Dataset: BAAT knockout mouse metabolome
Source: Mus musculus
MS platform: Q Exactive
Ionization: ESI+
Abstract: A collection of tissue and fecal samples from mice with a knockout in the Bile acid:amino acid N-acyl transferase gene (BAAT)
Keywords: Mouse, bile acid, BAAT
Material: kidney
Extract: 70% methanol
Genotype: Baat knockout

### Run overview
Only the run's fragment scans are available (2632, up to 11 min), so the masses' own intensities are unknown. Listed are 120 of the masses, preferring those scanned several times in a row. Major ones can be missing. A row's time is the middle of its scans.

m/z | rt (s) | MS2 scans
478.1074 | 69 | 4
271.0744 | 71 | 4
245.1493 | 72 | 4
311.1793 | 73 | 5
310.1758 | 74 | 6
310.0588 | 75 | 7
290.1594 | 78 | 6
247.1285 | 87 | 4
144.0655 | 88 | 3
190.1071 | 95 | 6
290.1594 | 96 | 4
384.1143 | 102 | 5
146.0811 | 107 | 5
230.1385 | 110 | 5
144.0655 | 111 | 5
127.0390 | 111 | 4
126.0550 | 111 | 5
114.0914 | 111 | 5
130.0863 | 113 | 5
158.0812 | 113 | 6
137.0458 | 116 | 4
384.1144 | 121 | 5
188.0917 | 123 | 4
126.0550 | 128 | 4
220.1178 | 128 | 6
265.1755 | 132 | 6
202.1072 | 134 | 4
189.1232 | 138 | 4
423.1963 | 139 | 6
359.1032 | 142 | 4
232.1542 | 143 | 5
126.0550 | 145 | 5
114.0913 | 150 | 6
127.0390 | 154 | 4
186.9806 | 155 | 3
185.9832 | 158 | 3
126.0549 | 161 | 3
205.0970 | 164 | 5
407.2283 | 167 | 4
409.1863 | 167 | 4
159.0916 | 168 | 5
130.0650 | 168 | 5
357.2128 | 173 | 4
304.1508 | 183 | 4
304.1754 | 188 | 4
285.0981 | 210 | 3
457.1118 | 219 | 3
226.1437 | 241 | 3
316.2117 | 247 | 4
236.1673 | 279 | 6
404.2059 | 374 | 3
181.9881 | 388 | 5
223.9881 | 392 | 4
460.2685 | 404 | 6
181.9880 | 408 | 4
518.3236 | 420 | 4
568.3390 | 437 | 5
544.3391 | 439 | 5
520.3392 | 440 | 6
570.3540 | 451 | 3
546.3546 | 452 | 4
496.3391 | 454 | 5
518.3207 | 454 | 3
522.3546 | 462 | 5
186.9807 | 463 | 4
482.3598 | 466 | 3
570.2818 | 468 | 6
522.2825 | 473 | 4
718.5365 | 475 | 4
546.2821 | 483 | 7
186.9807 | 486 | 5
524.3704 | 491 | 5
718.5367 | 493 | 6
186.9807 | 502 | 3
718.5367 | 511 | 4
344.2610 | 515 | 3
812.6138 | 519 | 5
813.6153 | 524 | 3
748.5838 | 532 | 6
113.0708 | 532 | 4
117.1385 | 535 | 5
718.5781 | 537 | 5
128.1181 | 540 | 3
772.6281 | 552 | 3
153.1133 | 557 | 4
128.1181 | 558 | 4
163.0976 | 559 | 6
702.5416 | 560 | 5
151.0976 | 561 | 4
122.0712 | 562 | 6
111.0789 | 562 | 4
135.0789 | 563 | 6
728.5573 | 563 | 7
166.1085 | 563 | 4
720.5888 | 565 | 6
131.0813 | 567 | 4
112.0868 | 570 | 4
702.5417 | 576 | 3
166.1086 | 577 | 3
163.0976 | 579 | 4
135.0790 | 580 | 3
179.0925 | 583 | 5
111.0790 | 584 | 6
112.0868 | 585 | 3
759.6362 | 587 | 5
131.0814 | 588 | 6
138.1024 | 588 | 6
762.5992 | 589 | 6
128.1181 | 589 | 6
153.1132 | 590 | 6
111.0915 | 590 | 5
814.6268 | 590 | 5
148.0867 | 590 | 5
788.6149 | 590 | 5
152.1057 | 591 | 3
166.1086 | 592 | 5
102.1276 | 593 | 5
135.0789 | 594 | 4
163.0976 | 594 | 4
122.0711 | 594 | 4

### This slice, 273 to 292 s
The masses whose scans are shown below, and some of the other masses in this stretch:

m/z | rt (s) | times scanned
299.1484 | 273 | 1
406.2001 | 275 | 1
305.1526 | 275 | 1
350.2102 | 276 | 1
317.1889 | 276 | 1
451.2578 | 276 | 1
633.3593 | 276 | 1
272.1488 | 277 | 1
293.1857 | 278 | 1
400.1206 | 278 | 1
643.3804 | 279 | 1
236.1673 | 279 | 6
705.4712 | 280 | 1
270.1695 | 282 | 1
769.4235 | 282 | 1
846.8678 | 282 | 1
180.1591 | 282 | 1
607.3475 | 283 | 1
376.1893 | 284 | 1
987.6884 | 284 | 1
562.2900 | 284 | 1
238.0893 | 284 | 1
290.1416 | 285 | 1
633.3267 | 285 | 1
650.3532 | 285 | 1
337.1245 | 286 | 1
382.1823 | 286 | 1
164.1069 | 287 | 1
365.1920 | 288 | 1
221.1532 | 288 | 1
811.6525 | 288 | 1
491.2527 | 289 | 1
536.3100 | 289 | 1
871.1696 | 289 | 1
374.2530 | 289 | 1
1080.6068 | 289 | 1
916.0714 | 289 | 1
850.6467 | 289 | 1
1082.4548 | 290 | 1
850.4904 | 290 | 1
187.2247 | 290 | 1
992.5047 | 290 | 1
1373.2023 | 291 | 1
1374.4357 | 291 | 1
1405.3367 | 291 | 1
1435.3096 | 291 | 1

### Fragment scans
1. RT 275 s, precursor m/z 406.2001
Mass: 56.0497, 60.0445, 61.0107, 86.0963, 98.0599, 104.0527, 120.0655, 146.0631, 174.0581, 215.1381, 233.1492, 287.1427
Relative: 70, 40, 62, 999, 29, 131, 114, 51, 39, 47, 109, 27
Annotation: Likely formula C17H31N3O6S ([M+H]+, ion C17H32N3O6S+). (p = 1.00). Class: Carboxylic acids and derivatives.
Peak formulas, by exact mass: m/z 56.0497 C3H6N+ | m/z 60.0445 C2H6NO+ | m/z 61.0107 C2H5S+ | m/z 86.0963 C5H12N+ | m/z 104.0527 C4H10NS+ | m/z 120.0655 C4H10NO3+ | m/z 146.0631 C6H12NOS+ | m/z 215.1381 C10H19N2O3+ (loss of C7H13NO3S) | m/z 233.1492 C10H21N2O4+ (loss of C7H11NO2S)
Ranked candidates for C17H31N3O6S [M+H]+: COC(=O)C(CO)NC(=O)C(CC(C)C)NC(=O)C(CCSC)NC(C)=O (in silico): 0.17 | none of these: 0.83

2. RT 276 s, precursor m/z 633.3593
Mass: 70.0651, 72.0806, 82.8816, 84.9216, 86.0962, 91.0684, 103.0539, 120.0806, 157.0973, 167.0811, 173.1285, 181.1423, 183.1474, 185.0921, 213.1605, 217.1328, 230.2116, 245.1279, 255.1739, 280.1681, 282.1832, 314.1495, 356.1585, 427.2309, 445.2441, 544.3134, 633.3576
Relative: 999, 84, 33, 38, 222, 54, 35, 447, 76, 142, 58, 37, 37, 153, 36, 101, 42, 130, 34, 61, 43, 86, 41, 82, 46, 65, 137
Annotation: Likely formula C31H48N6O8 ([M+H]+, ion C31H49N6O8+). (p = 0.88).
Peak formulas, by exact mass: m/z 70.0651 C4H8N+ | m/z 72.0806 C4H10N+ | m/z 86.0962 C5H12N+ | m/z 120.0806 C8H10N+ | m/z 157.0973 C7H13N2O2+ | m/z 167.0811 C8H11N2O2+ | m/z 173.1285 C8H17N2O2+ | m/z 185.0921 C8H13N2O3+ | m/z 217.1328 C13H17N2O+ | m/z 230.2116 C13H28NO2+ | m/z 245.1279 C14H17N2O2+ | m/z 314.1495 C17H20N3O3+ | m/z 445.2441 C23H33N4O5+ (loss of C8H16N2O3) | m/z 544.3134 C28H42N5O6+ (loss of C3H7NO2) | m/z 633.3576 C31H49N6O8+ (precursor)
Ranked candidates for C31H48N6O8 [M+H]+: CC(C)CC(NC(=O)C(CO)NC(=O)C1CCCN1C(=O)C(N)Cc1ccccc1)C(=O)NC(C(=O)NC(C)C(=O)O)C(C)C (in silico): 0.10 | none of these: 0.90

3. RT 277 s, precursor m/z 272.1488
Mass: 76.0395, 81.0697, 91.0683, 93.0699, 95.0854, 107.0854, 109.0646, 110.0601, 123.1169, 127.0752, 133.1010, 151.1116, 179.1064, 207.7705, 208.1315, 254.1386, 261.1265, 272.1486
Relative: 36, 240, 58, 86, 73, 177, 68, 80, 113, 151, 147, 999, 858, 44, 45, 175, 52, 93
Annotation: Likely formula C13H21NO5 ([M+H]+, ion C13H22NO5+). (p = 0.86). Class: Carboxylic acids and derivatives.
Peak formulas, by exact mass: m/z 81.0697 C6H9+ (loss of C7H13NO5) | m/z 93.0699 C7H9+ (loss of C6H13NO5) | m/z 95.0854 C7H11+ (loss of C6H11NO5) | m/z 107.0854 C8H11+ (loss of C5H11NO5) | m/z 109.0646 C7H9O+ (loss of C6H13NO4) | m/z 110.0601 C6H8NO+ (loss of C7H14O4) | m/z 123.1169 C9H15+ (loss of C4H7NO5) | m/z 127.0752 C7H11O2+ (loss of C6H11NO3) | m/z 133.1010 C10H13+ (loss of C3H9NO5) | m/z 151.1116 C10H15O+ (loss of C3H7NO4) | m/z 179.1064 C11H15O2+ (loss of C2H7NO3) | m/z 254.1386 C13H20NO4+ (loss of H2O) | m/z 272.1486 C13H22NO5+ (precursor)

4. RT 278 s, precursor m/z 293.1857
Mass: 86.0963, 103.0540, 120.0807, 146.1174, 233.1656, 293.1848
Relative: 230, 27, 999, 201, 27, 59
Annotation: Likely formula C16H24N2O3 ([M+H]+, ion C16H25N2O3+). (p = 1.00). Class: Carboxylic acids and derivatives.
Peak formulas, by exact mass: m/z 86.0963 C5H12N+ | m/z 120.0807 C8H10N+ (loss of C8H15NO3) | m/z 146.1174 C7H16NO2+ (loss of C9H9NO) | m/z 293.1848 C16H25N2O3+ (precursor)
Ranked candidates for C16H24N2O3 [M+H]+: COC(=O)C(CC(C)C)NC(=O)C(N)Cc1ccccc1: 0.46 | COC(=O)C(Cc1ccccc1)NC(=O)C(N)CC(C)C: 0.07 | CCC(C)C(NC(=O)C(N)Cc1ccccc1)C(=O)OC (in silico): 0.03 | none of these: 0.44

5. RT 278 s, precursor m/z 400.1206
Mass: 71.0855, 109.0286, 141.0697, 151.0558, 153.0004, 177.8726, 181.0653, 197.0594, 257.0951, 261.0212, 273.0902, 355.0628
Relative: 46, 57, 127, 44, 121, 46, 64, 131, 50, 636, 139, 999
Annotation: Ion formula probably C21H22NO5S+. (p = 0.77).
Peak formulas, by exact mass: m/z 71.0855 C5H11+ | m/z 109.0286 C6H5O2+ | m/z 141.0697 C11H9+ | m/z 153.0004 C7H5O2S+ | m/z 181.0653 C13H9O+ | m/z 197.0594 C13H9O2+ | m/z 257.0951 C19H13O+ | m/z 261.0212 C13H9O4S+ (loss of C8H13NO) | m/z 273.0902 C19H13O2+ | m/z 355.0628 C19H15O5S+ (loss of C2H7N)

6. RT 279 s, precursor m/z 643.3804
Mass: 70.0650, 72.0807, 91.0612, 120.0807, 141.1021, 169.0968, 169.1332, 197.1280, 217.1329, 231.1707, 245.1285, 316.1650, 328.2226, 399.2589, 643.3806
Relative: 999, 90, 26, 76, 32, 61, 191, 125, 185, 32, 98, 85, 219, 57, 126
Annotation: Likely formula C33H50N6O7 ([M+H]+, ion C33H51N6O7+). (p = 1.00). Class: Polypeptides.
Peak formulas, by exact mass: m/z 70.0650 C4H8N+ | m/z 72.0807 C4H10N+ | m/z 120.0807 C8H10N+ | m/z 169.0968 C8H13N2O2+ | m/z 169.1332 C9H17N2O+ | m/z 197.1280 C10H17N2O2+ | m/z 217.1329 C13H17N2O+ | m/z 245.1285 C14H17N2O2+ | m/z 316.1650 C17H22N3O3+ | m/z 328.2226 C16H30N3O4+ | m/z 399.2589 C19H35N4O5+ | m/z 643.3806 C33H51N6O7+ (precursor)

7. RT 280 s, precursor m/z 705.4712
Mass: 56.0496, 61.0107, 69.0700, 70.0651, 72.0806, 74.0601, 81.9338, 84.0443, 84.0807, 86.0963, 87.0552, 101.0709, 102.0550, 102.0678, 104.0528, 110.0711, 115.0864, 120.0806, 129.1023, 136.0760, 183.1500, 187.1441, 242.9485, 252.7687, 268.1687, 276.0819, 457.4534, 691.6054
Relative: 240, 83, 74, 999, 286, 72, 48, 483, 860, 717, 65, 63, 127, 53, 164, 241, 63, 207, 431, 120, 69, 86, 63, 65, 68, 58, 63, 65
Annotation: Small ions: 136.0760 C8H10NO+, 129.1023 C6H13N2O+, 120.0806 C8H10N+, 115.0864 C5H11N2O+, 110.0711 C5H8N3+, 102.0550 C4H8NO2+, 101.0709 C4H9N2O+, 87.0552 C3H7N2O+, 86.0963 C5H12N+, 84.0807 C5H10N+, 84.0443 C4H6NO+, 74.0601 C3H8NO+, 72.0806 C4H10N+, 70.0651 C4H8N+, 69.0700 C5H9+, 56.0496 C3H6N+. Often a marker: 120.0806 (phenylalanine immonium), 110.0711 (histidine immonium), 86.0963 (leucine or isoleucine immonium); isomers are possible. No confident formula. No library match.

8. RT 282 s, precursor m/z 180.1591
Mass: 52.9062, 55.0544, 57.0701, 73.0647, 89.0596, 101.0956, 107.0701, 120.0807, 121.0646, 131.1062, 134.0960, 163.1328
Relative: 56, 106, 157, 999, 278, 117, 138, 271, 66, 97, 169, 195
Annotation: Likely formula C8H18O3 ([M+NH4]+, ion C8H22NO3+). (p = 0.99). Class: Organooxygen compounds.
Peak formulas, by exact mass: m/z 55.0544 C4H7+ | m/z 57.0701 C4H9+ | m/z 73.0647 C4H9O+ | m/z 89.0596 C4H9O2+ | m/z 101.0956 C6H13O+ | m/z 107.0701 C4H11O3+ (loss of C4H11N) | m/z 131.1062 C7H15O2+ | m/z 163.1328 C8H19O3+ (loss of NH3)
Ranked candidates for C8H18O3 [M+NH4]+: 1-methoxy-3-(3-methoxypropoxy)propane, COCCCOCCCOC: 0.07 | CCCCOCCOCOC (in silico): 0.05 | none of these: 0.88

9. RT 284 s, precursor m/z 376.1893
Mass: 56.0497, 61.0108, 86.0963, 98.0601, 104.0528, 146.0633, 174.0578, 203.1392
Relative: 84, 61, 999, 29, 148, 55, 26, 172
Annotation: Likely formula C16H29N3O5S ([M+H]+, ion C16H30N3O5S+). (p = 0.99). Class: Carboxylic acids and derivatives.
Peak formulas, by exact mass: m/z 56.0497 C3H6N+ | m/z 61.0108 C2H5S+ | m/z 86.0963 C5H12N+ | m/z 104.0528 C4H10NS+ | m/z 146.0633 C6H12NOS+ | m/z 203.1392 C9H19N2O3+ (loss of C7H11NO2S)
Ranked candidates for C16H29N3O5S [M+H]+: CSCCC(NC(C)=O)C(=O)NC(CC(C)C)C(=O)NC(C)C(=O)O (in silico): 0.10 | COC(=O)CNC(=O)C(CC(C)C)NC(=O)C(CCSC)NC(C)=O (in silico): 0.04 | none of these: 0.86

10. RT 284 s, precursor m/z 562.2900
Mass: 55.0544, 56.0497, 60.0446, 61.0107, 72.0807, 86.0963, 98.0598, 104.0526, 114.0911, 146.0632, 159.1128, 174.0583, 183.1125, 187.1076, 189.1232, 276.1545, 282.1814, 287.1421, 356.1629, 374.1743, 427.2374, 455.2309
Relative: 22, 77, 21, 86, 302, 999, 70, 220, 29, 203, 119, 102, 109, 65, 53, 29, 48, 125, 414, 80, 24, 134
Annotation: Likely formula C24H43N5O8S ([M+H]+, ion C24H44N5O8S+). (p = 1.00). Class: Carboxylic acids and derivatives.
Peak formulas, by exact mass: m/z 56.0497 C3H6N+ | m/z 61.0107 C2H5S+ | m/z 72.0807 C4H10N+ | m/z 86.0963 C5H12N+ | m/z 98.0598 C5H8NO+ | m/z 104.0526 C4H10NS+ | m/z 146.0632 C6H12NOS+ | m/z 159.1128 C7H15N2O2+ | m/z 174.0583 C7H12NO2S+ | m/z 183.1125 C9H15N2O2+ | m/z 187.1076 C8H15N2O3+ | m/z 189.1232 C8H17N2O3+ | m/z 282.1814 C14H24N3O3+ | m/z 356.1629 C16H26N3O4S+ | m/z 374.1743 C16H28N3O5S+ (loss of C8H16N2O3) | m/z 455.2309 C21H35N4O5S+ (loss of C3H9NO3)
Ranked candidates for C24H43N5O8S [M+H]+: CSCCC(NC(C)=O)C(=O)NC(CC(C)C)C(=O)NC(CO)C(=O)NC(C(=O)NC(C)C(=O)O)C(C)C (in silico): 0.16 | none of these: 0.84

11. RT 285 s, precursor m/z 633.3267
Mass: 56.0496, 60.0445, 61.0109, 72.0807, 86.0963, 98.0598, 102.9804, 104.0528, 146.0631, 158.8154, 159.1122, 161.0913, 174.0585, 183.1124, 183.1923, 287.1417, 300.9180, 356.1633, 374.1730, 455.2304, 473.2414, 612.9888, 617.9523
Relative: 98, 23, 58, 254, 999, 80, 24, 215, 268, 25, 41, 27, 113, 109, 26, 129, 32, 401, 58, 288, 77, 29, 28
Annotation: Likely formula C27H48N6O9S ([M+H]+, ion C27H49N6O9S+). (p = 0.95). Class: Carboxylic acids and derivatives.
Peak formulas, by exact mass: m/z 56.0496 C3H6N+ | m/z 61.0109 C2H5S+ | m/z 72.0807 C4H10N+ | m/z 86.0963 C5H12N+ | m/z 98.0598 C5H8NO+ | m/z 104.0528 C4H10NS+ | m/z 146.0631 C6H12NOS+ | m/z 159.1122 C7H15N2O2+ | m/z 174.0585 C7H12NO2S+ | m/z 183.1124 C9H15N2O2+ | m/z 356.1633 C16H26N3O4S+ | m/z 374.1730 C16H28N3O5S+ | m/z 473.2414 C21H37N4O6S+ (loss of C6H12N2O3)
Ranked candidates for C27H48N6O9S [M+H]+: CSCCC(NC(C)=O)C(=O)NC(CC(C)C)C(=O)NC(CO)C(=O)NC(C(=O)NC(C)C(=O)NC(C)C(=O)O)C(C)C (in silico): 0.11 | none of these: 0.89

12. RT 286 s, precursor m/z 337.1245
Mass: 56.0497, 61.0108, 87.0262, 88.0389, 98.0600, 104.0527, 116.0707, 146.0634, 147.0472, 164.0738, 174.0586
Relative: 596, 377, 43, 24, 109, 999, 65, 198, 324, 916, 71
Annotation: Likely formula C13H24N2O4S2 ([M+H]+, ion C13H25N2O4S2+). (p = 1.00). Class: Carboxylic acids and derivatives.
Peak formulas, by exact mass: m/z 56.0497 C3H6N+ | m/z 61.0108 C2H5S+ | m/z 87.0262 C4H7S+ | m/z 98.0600 C5H8NO+ | m/z 104.0527 C4H10NS+ | m/z 116.0707 C5H10NO2+ | m/z 146.0634 C6H12NOS+ (loss of C7H13NO3S) | m/z 147.0472 C6H11O2S+ (loss of C7H14N2O2S) | m/z 164.0738 C6H14NO2S+ (loss of C7H11NO2S) | m/z 174.0586 C7H12NO2S+ (loss of C6H13NO2S)
Ranked candidates for C13H24N2O4S2 [M+H]+: COC(=O)C(CCSC)NC(=O)C(CCSC)NC(C)=O (in silico): 0.20 | none of these: 0.80

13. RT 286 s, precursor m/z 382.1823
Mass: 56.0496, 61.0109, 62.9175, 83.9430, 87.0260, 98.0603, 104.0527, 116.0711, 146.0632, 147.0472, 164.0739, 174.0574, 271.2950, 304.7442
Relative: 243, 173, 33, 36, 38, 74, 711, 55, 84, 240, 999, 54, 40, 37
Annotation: Small ions: 98.0603 C5H8NO+, 56.0496 C3H6N+. Tentative formulas, best first: C23H28NO2S+ 0.10. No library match.

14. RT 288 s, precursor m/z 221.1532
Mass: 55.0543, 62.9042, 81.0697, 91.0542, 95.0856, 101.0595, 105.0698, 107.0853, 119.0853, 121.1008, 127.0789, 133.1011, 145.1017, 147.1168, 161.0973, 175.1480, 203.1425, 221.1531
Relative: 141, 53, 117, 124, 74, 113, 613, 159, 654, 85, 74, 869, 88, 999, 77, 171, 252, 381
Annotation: The ion is C14H21O2+. (p = 1.00).
Peak formulas, by exact mass: m/z 55.0543 C4H7+ (loss of C10H14O2) | m/z 81.0697 C6H9+ (loss of C8H12O2) | m/z 91.0542 C7H7+ (loss of C7H14O2) | m/z 95.0856 C7H11+ (loss of C7H10O2) | m/z 101.0595 C5H9O2+ (loss of C9H12) | m/z 105.0698 C8H9+ (loss of C6H12O2) | m/z 107.0853 C8H11+ (loss of C6H10O2) | m/z 119.0853 C9H11+ (loss of C5H10O2) | m/z 121.1008 C9H13+ (loss of C5H8O2) | m/z 133.1011 C10H13+ (loss of C4H8O2) | m/z 145.1017 C11H13+ (loss of C3H8O2) | m/z 147.1168 C11H15+ (loss of C3H6O2) | m/z 175.1480 C13H19+ (loss of CH2O2) | m/z 203.1425 C14H19O+ (loss of H2O) | m/z 221.1531 C14H21O2+ (precursor)

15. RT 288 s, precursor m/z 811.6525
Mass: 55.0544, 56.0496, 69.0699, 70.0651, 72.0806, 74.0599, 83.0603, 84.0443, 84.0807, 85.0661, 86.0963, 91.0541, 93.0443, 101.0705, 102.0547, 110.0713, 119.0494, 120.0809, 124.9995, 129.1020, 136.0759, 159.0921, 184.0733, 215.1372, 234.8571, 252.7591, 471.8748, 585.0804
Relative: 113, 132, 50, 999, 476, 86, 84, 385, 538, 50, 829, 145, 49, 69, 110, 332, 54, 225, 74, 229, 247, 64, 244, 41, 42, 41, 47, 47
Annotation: Small ions: 159.0921 C10H11N2+, 136.0759 C8H10NO+, 129.1020 C6H13N2O+, 120.0809 C8H10N+, 110.0713 C5H8N3+, 102.0547 C4H8NO2+, 101.0705 C4H9N2O+, 91.0541 C7H7+, 86.0963 C5H12N+, 84.0807 C5H10N+, 84.0443 C4H6NO+, 83.0603 C4H7N2+, 74.0599 C3H8NO+, 72.0806 C4H10N+, 70.0651 C4H8N+, 56.0496 C3H6N+, 55.0544 C4H7+. Often a marker: 136.0759 (tyrosine immonium), 120.0809 (phenylalanine immonium), 110.0713 (histidine immonium); isomers are possible. No confident formula. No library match.

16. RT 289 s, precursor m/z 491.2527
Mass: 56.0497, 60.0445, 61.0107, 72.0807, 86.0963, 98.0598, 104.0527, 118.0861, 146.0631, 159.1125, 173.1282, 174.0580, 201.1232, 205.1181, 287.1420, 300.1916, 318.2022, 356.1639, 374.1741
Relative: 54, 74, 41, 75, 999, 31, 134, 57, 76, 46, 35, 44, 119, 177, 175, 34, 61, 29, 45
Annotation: Likely formula C21H38N4O7S ([M+H]+, ion C21H39N4O7S+). (p = 0.99).
Peak formulas, by exact mass: m/z 56.0497 C3H6N+ | m/z 60.0445 C2H6NO+ | m/z 61.0107 C2H5S+ | m/z 72.0807 C4H10N+ | m/z 86.0963 C5H12N+ | m/z 104.0527 C4H10NS+ | m/z 118.0861 C5H12NO2+ | m/z 146.0631 C6H12NOS+ | m/z 159.1125 C7H15N2O2+ | m/z 174.0580 C7H12NO2S+ | m/z 201.1232 C9H17N2O3+ | m/z 205.1181 C8H17N2O4+ | m/z 287.1420 C13H23N2O3S+ | m/z 318.2022 C14H28N3O5+ (loss of C7H11NO2S) | m/z 374.1741 C16H28N3O5S+ (loss of C5H11NO2)
Ranked candidates for C21H38N4O7S [M+H]+: CSCCC(NC(C)=O)C(=O)NC(CC(C)C)C(=O)NC(CO)C(=O)NC(C(=O)O)C(C)C (in silico): 0.17 | none of these: 0.83

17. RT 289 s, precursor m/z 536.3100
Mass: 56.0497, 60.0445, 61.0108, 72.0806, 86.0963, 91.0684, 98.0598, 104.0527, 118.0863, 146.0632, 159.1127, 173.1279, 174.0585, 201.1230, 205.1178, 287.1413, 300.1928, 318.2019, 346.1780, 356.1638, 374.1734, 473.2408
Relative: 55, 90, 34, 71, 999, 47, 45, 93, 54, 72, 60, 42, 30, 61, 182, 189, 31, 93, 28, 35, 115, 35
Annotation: Likely formula C23H42N4O7S ([M+NH4]+, ion C23H46N5O7S+). (p = 0.94). Class: Carboxylic acids and derivatives.
Peak formulas, by exact mass: m/z 56.0497 C3H6N+ | m/z 60.0445 C2H6NO+ | m/z 72.0806 C4H10N+ | m/z 86.0963 C5H12N+ | m/z 98.0598 C5H8NO+ | m/z 104.0527 C4H10NS+ | m/z 118.0863 C5H12NO2+ | m/z 146.0632 C6H12NOS+ | m/z 159.1127 C7H15N2O2+ | m/z 173.1279 C8H17N2O2+ | m/z 201.1230 C9H17N2O3+ | m/z 205.1178 C8H17N2O4+ | m/z 318.2019 C14H28N3O5+ | m/z 374.1734 C16H28N3O5S+ (loss of C7H18N2O2)

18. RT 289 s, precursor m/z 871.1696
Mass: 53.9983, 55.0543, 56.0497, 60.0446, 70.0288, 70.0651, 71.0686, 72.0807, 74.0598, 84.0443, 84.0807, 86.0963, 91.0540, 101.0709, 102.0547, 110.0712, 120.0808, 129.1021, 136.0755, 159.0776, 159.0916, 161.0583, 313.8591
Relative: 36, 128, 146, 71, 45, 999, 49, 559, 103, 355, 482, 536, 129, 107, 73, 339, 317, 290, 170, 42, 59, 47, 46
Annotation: Small ions: 159.0916 C10H11N2+, 136.0755 C8H10NO+, 129.1021 C6H13N2O+, 120.0808 C8H10N+, 110.0712 C5H8N3+, 102.0547 C4H8NO2+, 101.0709 C4H9N2O+, 91.0540 C7H7+, 86.0963 C5H12N+, 84.0807 C5H10N+, 84.0443 C4H6NO+, 74.0598 C3H8NO+, 72.0807 C4H10N+, 70.0651 C4H8N+, 60.0446 C2H6NO+, 56.0497 C3H6N+, 55.0543 C4H7+. Often a marker: 136.0755 (tyrosine immonium), 120.0808 (phenylalanine immonium), 110.0712 (histidine immonium); isomers are possible. No confident formula. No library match.

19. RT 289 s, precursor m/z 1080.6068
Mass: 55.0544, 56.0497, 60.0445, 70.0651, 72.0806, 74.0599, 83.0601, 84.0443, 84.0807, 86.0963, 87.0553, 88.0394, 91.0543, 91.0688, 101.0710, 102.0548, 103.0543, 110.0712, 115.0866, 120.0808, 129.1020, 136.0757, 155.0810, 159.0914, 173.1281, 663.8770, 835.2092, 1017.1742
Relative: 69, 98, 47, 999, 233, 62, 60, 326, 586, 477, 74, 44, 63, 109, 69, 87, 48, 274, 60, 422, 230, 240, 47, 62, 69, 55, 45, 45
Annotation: Likely formula C26H45NO8S ([2M+NH4]+, ion C52H94N3O16S2+). (p = 0.84). Class: Steroids and steroid derivatives. Another ion of the same compound would help confirm this.
Peak formulas, by exact mass: m/z 55.0544 C4H7+ | m/z 56.0497 C3H6N+ | m/z 60.0445 C2H6NO+ | m/z 70.0651 C4H8N+ | m/z 72.0806 C4H10N+ | m/z 74.0599 C3H8NO+ | m/z 83.0601 C4H7N2+ | m/z 84.0443 C4H6NO+ | m/z 84.0807 C5H10N+ | m/z 86.0963 C5H12N+ | m/z 87.0553 C3H7N2O+ | m/z 88.0394 C3H6NO2+ | m/z 91.0543 C7H7+ | m/z 101.0710 C4H9N2O+ | m/z 102.0548 C4H8NO2+ | m/z 103.0543 C8H7+ | m/z 110.0712 C5H8N3+ | m/z 115.0866 C5H11N2O+ | m/z 120.0808 C8H10N+ | m/z 129.1020 C6H13N2O+ | m/z 136.0757 C8H10NO+ | m/z 155.0810 C7H11N2O2+ | m/z 159.0914 C10H11N2+ | m/z 173.1281 C8H17N2O2+

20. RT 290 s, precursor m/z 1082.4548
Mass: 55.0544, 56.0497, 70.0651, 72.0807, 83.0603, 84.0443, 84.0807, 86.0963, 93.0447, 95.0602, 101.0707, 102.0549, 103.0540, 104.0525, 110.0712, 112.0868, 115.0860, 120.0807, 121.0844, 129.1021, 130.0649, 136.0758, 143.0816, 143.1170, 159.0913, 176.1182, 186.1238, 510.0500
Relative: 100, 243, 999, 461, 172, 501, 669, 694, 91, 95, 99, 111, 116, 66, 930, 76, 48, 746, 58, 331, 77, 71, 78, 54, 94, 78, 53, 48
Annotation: Small ions: 159.0913 C10H11N2+, 143.0816 C6H11N2O2+, 136.0758 C8H10NO+, 130.0649 C9H8N+, 129.1021 C6H13N2O+, 120.0807 C8H10N+, 112.0868 C5H10N3+, 110.0712 C5H8N3+, 103.0540 C8H7+, 102.0549 C4H8NO2+, 101.0707 C4H9N2O+, 95.0602 C5H7N2+, 93.0447 C5H5N2+, 86.0963 C5H12N+, 84.0807 C5H10N+, 84.0443 C4H6NO+, 83.0603 C4H7N2+, 72.0807 C4H10N+, 70.0651 C4H8N+, 56.0497 C3H6N+, 55.0544 C4H7+. Often a marker: 120.0807 (phenylalanine immonium), 110.0712 (histidine immonium), 86.0963 (leucine or isoleucine immonium); isomers are possible. No confident formula. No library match.

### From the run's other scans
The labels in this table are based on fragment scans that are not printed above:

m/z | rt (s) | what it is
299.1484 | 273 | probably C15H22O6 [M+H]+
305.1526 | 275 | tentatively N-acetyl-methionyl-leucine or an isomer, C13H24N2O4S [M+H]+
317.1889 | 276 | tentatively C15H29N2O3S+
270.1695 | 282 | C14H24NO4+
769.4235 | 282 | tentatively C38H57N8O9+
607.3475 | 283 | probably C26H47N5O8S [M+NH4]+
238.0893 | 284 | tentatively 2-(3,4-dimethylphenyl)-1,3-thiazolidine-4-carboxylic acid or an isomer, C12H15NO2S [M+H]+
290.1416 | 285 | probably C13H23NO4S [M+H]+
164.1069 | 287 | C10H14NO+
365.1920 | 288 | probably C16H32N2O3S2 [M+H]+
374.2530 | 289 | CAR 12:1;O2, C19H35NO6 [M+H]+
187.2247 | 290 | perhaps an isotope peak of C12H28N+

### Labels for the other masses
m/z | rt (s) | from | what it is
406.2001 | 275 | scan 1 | probably C17H31N3O6S [M+H]+
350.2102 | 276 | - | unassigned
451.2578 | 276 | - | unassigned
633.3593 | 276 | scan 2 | probably C31H48N6O8 [M+H]+
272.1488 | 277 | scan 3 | probably C13H21NO5 [M+H]+
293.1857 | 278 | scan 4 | probably C16H24N2O3 [M+H]+
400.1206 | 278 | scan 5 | tentatively C21H22NO5S+
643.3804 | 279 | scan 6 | probably C33H50N6O7 [M+H]+
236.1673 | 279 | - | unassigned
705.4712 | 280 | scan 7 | unassigned
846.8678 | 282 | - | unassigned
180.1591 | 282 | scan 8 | probably C8H18O3 [M+NH4]+
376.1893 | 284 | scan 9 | probably C16H29N3O5S [M+H]+
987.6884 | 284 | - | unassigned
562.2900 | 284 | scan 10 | probably C24H43N5O8S [M+H]+
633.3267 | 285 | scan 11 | probably C27H48N6O9S [M+H]+
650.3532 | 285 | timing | probably [M+NH4]+ of the molecule that gives 633.3267 (C27H48N6O9S)
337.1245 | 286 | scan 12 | probably C13H24N2O4S2 [M+H]+
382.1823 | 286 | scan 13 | unassigned
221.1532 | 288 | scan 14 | C14H21O2+
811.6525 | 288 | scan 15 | unassigned
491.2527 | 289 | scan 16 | probably C21H38N4O7S [M+H]+
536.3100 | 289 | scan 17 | probably C23H42N4O7S [M+NH4]+
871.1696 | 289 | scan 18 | unassigned
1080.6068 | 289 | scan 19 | probably C26H45NO8S [2M+NH4]+
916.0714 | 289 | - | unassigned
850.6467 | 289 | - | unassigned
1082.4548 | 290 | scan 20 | unassigned
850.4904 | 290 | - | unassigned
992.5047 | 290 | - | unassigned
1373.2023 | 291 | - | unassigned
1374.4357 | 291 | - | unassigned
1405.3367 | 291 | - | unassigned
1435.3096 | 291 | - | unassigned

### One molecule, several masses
- At 285 s, 2 masses probably come from one molecule, C27H48N6O9S: 633.3267 [M+H]+ and 650.3532 [M+NH4]+.